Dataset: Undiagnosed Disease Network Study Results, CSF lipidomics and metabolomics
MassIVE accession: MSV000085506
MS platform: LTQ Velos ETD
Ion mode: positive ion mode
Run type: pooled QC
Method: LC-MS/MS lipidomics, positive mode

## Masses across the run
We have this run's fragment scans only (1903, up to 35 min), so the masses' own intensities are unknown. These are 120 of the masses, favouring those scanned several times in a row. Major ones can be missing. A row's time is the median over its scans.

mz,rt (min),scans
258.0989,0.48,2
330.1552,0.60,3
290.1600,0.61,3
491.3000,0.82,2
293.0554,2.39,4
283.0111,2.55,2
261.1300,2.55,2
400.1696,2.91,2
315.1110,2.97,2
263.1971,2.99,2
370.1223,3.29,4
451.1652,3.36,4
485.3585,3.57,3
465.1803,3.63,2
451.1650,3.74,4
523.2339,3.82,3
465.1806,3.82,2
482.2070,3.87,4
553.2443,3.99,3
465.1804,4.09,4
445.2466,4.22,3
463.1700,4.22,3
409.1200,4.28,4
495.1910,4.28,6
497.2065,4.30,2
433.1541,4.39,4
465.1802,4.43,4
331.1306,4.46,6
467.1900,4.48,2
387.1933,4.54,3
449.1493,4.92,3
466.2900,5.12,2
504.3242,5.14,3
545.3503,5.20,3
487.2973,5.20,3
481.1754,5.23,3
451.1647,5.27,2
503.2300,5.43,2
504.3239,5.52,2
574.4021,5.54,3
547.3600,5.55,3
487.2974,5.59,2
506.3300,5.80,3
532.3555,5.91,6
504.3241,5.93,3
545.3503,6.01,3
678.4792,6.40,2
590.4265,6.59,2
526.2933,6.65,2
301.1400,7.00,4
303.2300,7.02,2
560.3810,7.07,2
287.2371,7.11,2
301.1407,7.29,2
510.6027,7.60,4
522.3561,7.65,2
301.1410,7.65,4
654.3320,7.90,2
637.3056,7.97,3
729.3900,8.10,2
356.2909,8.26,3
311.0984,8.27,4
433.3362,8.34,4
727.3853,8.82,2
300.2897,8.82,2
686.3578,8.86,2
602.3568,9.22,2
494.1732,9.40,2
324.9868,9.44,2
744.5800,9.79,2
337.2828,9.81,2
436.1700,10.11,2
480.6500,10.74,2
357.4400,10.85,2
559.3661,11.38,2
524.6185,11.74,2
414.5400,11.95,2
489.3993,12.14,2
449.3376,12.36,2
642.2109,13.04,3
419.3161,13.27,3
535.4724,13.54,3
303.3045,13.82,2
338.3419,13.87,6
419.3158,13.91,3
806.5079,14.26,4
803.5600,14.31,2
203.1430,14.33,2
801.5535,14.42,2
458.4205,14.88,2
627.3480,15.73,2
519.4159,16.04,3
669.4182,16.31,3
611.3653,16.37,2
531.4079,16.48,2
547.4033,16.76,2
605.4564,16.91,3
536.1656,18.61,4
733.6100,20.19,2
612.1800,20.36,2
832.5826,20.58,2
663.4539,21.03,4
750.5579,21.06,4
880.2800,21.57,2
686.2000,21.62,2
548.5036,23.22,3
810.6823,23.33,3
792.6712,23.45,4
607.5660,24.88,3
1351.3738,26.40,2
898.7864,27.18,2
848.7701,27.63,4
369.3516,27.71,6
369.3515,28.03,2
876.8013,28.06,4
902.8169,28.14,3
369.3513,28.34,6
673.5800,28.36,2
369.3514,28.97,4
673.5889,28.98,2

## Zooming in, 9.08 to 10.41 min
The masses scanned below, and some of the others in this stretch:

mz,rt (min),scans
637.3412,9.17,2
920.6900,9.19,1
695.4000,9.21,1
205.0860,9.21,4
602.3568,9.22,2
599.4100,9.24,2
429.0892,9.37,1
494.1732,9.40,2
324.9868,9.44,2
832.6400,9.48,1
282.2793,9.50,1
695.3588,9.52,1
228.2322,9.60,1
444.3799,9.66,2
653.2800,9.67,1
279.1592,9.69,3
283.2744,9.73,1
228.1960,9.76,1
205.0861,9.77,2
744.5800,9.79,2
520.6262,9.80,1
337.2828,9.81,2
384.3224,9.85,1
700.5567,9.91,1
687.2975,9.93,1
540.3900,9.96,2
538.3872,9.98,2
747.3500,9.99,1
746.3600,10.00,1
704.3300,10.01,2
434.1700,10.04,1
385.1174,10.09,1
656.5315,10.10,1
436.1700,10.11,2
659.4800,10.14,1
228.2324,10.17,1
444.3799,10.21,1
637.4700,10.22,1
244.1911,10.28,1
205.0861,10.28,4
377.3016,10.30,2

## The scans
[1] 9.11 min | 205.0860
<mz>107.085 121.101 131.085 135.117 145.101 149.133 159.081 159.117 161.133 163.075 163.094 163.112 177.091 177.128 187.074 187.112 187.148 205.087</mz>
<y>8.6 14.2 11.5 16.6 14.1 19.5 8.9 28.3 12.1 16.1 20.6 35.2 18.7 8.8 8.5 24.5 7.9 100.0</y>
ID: Ion formula probably C12H13O3+. A better scan would help confirm this.

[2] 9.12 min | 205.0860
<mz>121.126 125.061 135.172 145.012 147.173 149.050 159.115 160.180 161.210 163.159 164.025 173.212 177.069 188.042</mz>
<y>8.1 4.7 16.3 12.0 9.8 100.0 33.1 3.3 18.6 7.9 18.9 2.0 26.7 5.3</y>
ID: Ion formula probably C12H13O3+. A better scan would help confirm this. Much of the strong signal is not assigned to this ion.

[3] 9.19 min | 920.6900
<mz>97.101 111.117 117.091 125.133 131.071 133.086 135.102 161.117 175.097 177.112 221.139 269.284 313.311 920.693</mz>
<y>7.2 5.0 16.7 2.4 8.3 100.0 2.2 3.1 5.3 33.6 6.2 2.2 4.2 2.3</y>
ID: C46H98NO16+; most likely C46H94O16 as [M+NH4]+. No structure assigned.
Chance of each structure for C46H94O16 [M+NH4]+: CCCCCCCCCCCCCCCCOCCOCCOCCOCCOCCOCCOCCOCCOCCOCCOCCOCCOCCOCCOCCO (45%); something else (55%)
Peak formulas, by exact mass: 97.101: C7H13+; 111.117: C8H15+; 117.091: C6H13O2+; 131.071: C6H11O3+; 133.086: C6H13O3+; 175.097: C8H15O4+; 177.112: C8H17O4+; 221.139: C10H21O5+; 313.311: C20H41O2+; 920.693: C46H98NO16+ (precursor)

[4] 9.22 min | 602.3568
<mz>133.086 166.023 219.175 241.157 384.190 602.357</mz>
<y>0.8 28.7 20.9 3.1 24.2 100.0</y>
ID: [M+Na]+ of C34H49N3O5, probably Cn1c(=O)n(Cc2cc(C(C)(C)C)c(O)c(C(C)(C)C)c2)c(=O)n(Cc2cc(C(C)(C)C)c(O)c(C(C)(C)C)c2)c1=O. Likely class: Benzene and substituted derivatives.
Chance of each structure for C34H49N3O5 [M+Na]+: Cn1c(=O)n(Cc2cc(C(C)(C)C)c(O)c(C(C)(C)C)c2)c(=O)n(Cc2cc(C(C)(C)C)c(O)c(C(C)(C)C)c2)c1=O (77%); something else (23%)
Peak formulas, by exact mass: 166.023: C4H5N3NaO3+; 219.175: C15H23O+; 241.157: C15H22NaO+; 384.190: C19H27N3NaO4+; 602.357: C34H49N3NaO5+ (precursor)

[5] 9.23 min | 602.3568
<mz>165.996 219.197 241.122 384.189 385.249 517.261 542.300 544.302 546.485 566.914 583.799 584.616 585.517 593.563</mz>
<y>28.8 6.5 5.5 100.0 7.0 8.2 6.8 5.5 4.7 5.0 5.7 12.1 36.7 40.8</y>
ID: Composition C34H49N3NaO5+; not identified further. A better scan would help confirm this.

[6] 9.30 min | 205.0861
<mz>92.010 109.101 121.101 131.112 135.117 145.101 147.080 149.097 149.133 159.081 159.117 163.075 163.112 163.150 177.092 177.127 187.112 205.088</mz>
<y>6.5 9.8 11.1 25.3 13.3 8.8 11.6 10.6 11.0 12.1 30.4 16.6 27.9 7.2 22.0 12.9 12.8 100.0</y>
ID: Ion formula probably C12H13O3+. A better scan would help confirm this.

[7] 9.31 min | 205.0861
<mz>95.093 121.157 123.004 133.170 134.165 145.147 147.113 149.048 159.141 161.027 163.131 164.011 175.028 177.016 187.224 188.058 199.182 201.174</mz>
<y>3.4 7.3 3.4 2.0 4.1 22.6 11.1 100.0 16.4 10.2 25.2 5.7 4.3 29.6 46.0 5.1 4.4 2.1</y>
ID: Ion formula probably C12H13O3+. A better scan would help confirm this. Much of the strong signal is not assigned to this ion.

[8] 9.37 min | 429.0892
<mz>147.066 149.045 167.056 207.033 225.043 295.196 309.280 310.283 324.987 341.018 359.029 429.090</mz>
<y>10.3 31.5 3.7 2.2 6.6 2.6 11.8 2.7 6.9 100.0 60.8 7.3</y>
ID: Likely siloxane background ion.

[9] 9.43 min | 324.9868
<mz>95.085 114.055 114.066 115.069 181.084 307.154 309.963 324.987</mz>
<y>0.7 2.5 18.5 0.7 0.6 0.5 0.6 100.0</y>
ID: Low-mass fragments fit 114.066 C4H8N3O+, 114.055 C5H8NO2+.

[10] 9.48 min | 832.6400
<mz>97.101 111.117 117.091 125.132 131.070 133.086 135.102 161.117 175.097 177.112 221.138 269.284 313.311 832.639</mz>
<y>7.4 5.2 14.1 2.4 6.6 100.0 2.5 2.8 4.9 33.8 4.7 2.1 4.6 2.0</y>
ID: Tentatively CCCCCCCCCCCCCCCCOCCOCCOCCOCCOCCOCCOCCOCCOCCOCCOCCOCCOCCO or a related isomer (C42H86O14, [M+NH4]+). Likely class: Organooxygen compounds.
Peak formulas, by exact mass: 97.101: C7H13+; 111.117: C8H15+; 117.091: C6H13O2+; 131.070: C6H11O3+; 133.086: C6H13O3+; 175.097: C8H15O4+; 177.112: C8H17O4+; 221.138: C10H21O5+; 313.311: C20H41O2+; 832.639: C42H90NO14+ (precursor)

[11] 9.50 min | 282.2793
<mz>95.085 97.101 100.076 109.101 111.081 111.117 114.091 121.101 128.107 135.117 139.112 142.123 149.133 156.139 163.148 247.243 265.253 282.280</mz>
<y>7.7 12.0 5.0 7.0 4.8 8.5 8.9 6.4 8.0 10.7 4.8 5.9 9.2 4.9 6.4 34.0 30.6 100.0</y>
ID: Tentatively the lipid FA 18:1 amide (C18H35NO, [M+H]+).
Peak formulas, by exact mass: 95.085: C7H11+ loss of C11H25NO; 97.101: C7H13+ loss of C11H23NO; 100.076: C5H10NO+ loss of C13H26; 109.101: C8H13+ loss of C10H23NO; 111.081: C7H11O+ loss of C11H25N; 111.117: C8H15+ loss of C10H21NO; 114.091: C6H12NO+ loss of C12H24; 121.101: C9H13+; 128.107: C7H14NO+ loss of C11H22; 135.117: C10H15+; 139.112: C9H15O+ loss of C9H21N; 142.123: C8H16NO+ loss of C10H20; 149.133: C11H17+; 156.139: C9H18NO+ loss of C9H18; 247.243: C18H31+ loss of H2O + NH3; 265.253: C18H33O+ loss of NH3; 282.280: C18H36NO+ (precursor)

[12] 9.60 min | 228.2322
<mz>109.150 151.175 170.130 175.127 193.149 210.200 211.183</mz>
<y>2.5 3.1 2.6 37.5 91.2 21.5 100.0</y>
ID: Composition C14H30NO+; not identified further. A better scan would help confirm this. Much of the strong signal is not assigned to this ion.

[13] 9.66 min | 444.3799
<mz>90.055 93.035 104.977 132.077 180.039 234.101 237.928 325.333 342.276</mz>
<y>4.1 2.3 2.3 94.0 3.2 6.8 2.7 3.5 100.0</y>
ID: Ion formula probably C24H50N3O4+. A better scan would help confirm this.
Peak formulas, by exact mass: 90.055: C3H8NO2+; 132.077: C4H10N3O2+; 342.276: C18H36N3O3+ loss of C6H14O

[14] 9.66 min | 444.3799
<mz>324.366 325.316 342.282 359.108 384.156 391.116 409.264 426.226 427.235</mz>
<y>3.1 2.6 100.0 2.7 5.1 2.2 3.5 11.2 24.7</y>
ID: Ion formula probably C24H50N3O4+. A better scan would help confirm this. Much of the strong signal is not assigned to this ion.

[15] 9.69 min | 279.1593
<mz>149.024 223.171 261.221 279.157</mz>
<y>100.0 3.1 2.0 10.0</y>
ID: Tentatively Dibutyl phthalate, CCCCOC(=O)c1ccccc1C(=O)OCCCC or a related isomer (C16H22O4, [M+H]+). Likely class: Benzene and substituted derivatives.
Peak formulas, by exact mass: 149.024: C8H5O3+ loss of C8H18O; 279.157: C16H23O4+ (precursor)

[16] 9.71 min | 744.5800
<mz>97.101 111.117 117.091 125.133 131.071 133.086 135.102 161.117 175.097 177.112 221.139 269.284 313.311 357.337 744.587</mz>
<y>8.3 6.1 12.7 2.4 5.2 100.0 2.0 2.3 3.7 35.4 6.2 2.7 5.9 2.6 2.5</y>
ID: Tentatively CCCCCCCCCCCCCCCCOCCOCCOCCOCCOCCOCCOCCOCCOCCOCCOCCO or a related isomer (C38H78O12, [M+NH4]+). Likely class: Organooxygen compounds.
Peak formulas, by exact mass: 97.101: C7H13+; 111.117: C8H15+; 117.091: C6H13O2+; 131.071: C6H11O3+; 133.086: C6H13O3+; 177.112: C8H17O4+; 221.139: C10H21O5+; 313.311: C20H41O2+; 744.587: C38H82NO12+ (precursor)

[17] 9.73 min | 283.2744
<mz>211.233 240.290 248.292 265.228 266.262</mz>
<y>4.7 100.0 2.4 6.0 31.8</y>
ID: Ion formula probably C17H35N2O+. A better scan would help confirm this. Much of the strong signal is not assigned to this ion.

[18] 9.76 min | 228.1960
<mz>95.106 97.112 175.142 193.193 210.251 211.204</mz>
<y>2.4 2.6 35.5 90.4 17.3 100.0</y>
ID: Ion formula probably C13H26NO2+. A better scan would help confirm this. Much of the strong signal is not assigned to this ion.

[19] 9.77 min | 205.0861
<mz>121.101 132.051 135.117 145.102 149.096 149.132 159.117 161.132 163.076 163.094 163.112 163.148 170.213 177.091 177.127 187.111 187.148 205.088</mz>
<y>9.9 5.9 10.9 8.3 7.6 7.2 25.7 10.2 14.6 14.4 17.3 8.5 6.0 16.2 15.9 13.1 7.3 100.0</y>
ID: Ion formula probably C12H13O3+. A better scan would help confirm this.

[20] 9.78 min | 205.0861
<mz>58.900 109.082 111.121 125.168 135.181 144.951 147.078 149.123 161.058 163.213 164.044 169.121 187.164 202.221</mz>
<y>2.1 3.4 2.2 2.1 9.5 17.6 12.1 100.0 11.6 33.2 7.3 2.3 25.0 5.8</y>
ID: Ion formula probably C12H13O3+. A better scan would help confirm this. Much of the strong signal is not assigned to this ion.

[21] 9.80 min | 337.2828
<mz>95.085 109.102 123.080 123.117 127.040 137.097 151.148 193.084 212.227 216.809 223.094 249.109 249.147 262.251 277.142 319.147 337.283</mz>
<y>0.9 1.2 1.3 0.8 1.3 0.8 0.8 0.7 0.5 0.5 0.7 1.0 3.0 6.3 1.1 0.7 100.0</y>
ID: Losses from the precursor: C2H5NO2 to 262.251. Low-mass fragments fit 137.097 C9H13O+, 127.040 C6H7O3+, 123.117 C9H15+, 109.102 C8H13+, 95.085 C7H11+.

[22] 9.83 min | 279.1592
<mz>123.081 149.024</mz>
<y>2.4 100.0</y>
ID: Tentatively Dibutyl phthalate, CCCCOC(=O)c1ccccc1C(=O)OCCCC or a related isomer (C16H22O4, [M+H]+). Likely class: Benzene and substituted derivatives.
Chance of each structure for C16H22O4 [M+H]+: Dibutyl phthalate, CCCCOC(=O)c1ccccc1C(=O)OCCCC (36%); Diisobutyl phthalate, CC(C)COC(=O)c1ccccc1C(=O)OCC(C)C (5%); Octyl hydrogen phthalate, CCCCCCCCOC(=O)c1ccccc1C(=O)O (5%); something else (54%)
Peak formulas, by exact mass: 149.024: C8H5O3+ loss of C8H18O

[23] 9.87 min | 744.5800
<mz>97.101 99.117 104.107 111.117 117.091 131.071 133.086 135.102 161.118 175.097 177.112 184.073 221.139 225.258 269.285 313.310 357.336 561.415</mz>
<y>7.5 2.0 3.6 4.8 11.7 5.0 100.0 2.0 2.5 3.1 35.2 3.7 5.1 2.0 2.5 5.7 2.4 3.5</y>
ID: Tentatively CCCCCCCCCCCCCCCCOCCOCCOCCOCCOCCOCCOCCOCCOCCOCCOCCO or a related isomer (C38H78O12, [M+NH4]+). Likely class: Organooxygen compounds.
Peak formulas, by exact mass: 97.101: C7H13+; 111.117: C8H15+; 117.091: C6H13O2+; 131.071: C6H11O3+; 133.086: C6H13O3+; 177.112: C8H17O4+; 221.139: C10H21O5+; 313.310: C20H41O2+

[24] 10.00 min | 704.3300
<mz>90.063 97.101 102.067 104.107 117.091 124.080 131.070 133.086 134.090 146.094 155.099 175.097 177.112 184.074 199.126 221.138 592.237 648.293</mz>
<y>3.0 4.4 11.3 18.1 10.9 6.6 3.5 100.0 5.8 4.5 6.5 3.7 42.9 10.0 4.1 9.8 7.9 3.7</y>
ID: Low-mass fragments fit 133.086 C6H13O3+, 117.091 C6H13O2+, 104.107 C5H14NO+.

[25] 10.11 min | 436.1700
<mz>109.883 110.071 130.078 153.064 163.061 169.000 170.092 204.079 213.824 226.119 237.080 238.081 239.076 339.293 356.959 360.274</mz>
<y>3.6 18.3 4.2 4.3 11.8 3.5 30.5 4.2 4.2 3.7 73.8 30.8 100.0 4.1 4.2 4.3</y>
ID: Low-mass fragments fit 170.092 C7H12N3O2+, 110.071 C5H8N3+.

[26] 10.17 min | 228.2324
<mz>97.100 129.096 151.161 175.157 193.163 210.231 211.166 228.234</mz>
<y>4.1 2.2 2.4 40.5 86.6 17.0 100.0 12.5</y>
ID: Composition C14H30NO+; not identified further. A better scan would help confirm this. Much of the strong signal is not assigned to this ion.

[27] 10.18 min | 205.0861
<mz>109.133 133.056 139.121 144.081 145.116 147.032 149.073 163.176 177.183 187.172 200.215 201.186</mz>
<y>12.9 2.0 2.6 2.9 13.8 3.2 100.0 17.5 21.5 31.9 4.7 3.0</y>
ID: Composition C12H13O3+; not identified further. A better scan would help confirm this. Much of the strong signal is not assigned to this ion.

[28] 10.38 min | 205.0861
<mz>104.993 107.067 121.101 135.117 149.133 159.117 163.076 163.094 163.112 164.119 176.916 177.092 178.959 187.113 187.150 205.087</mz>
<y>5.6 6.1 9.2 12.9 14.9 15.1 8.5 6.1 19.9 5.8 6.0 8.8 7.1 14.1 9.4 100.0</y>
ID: Ion formula probably C12H13O3+. A better scan would help confirm this.

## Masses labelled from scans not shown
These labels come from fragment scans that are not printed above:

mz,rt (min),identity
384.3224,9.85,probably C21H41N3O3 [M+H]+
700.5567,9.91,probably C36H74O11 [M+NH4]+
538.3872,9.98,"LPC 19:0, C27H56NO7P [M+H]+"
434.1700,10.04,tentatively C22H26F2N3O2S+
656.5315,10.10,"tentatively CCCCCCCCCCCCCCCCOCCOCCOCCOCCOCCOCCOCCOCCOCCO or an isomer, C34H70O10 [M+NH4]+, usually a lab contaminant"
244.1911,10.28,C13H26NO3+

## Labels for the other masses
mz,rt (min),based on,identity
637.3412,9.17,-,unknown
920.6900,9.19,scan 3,probably C46H94O16 [M+NH4]+
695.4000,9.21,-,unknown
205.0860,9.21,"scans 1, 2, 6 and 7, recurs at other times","tentatively C12H13O3+ (perhaps background, or a peak's tail)"
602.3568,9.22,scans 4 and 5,"likely Cn1c(=O)n(Cc2cc(C(C)(C)C)c(O)c(C(C)(C)C)c2)c(=O)n(Cc2cc(C(C)(C)C)c(O)c(C(C)(C)C)c2)c1=O, C34H49N3O5 [M+Na]+, usually a lab contaminant"
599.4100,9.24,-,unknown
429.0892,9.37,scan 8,probably a siloxane background ion
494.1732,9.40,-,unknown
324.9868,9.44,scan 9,unknown
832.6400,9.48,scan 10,"tentatively CCCCCCCCCCCCCCCCOCCOCCOCCOCCOCCOCCOCCOCCOCCOCCOCCOCCOCCO or an isomer, C42H86O14 [M+NH4]+, usually a lab contaminant"
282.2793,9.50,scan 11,"tentatively FA 18:1 amide, C18H35NO [M+H]+, usually a lab contaminant"
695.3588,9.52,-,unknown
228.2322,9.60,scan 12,probably C14H30NO+ (the spectrum may be mixed)
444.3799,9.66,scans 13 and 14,tentatively C24H50N3O4+
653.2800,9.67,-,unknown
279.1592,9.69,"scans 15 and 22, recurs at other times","tentatively Dibutyl phthalate or an isomer, C16H22O4 [M+H]+, usually a lab contaminant (perhaps background, or a peak's tail)"
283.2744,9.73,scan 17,tentatively C17H35N2O+ (the spectrum may be mixed)
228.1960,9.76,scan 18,tentatively C13H26NO2+ (the spectrum may be mixed)
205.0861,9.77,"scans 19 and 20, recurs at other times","tentatively C12H13O3+ (perhaps background, or a peak's tail)"
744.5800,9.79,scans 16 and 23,"tentatively CCCCCCCCCCCCCCCCOCCOCCOCCOCCOCCOCCOCCOCCOCCOCCOCCO or an isomer, C38H78O12 [M+NH4]+, usually a lab contaminant"
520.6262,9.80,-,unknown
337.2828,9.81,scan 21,unknown
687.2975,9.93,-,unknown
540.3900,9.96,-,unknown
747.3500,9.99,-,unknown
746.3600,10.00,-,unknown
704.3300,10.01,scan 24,unknown
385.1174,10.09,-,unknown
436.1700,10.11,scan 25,unknown
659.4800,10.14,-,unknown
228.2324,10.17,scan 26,probably C14H30NO+ (the spectrum may be mixed)
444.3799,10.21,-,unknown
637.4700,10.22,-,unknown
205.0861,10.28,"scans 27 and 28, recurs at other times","probably C12H13O3+ (the spectrum may be mixed) (perhaps background, or a peak's tail)"
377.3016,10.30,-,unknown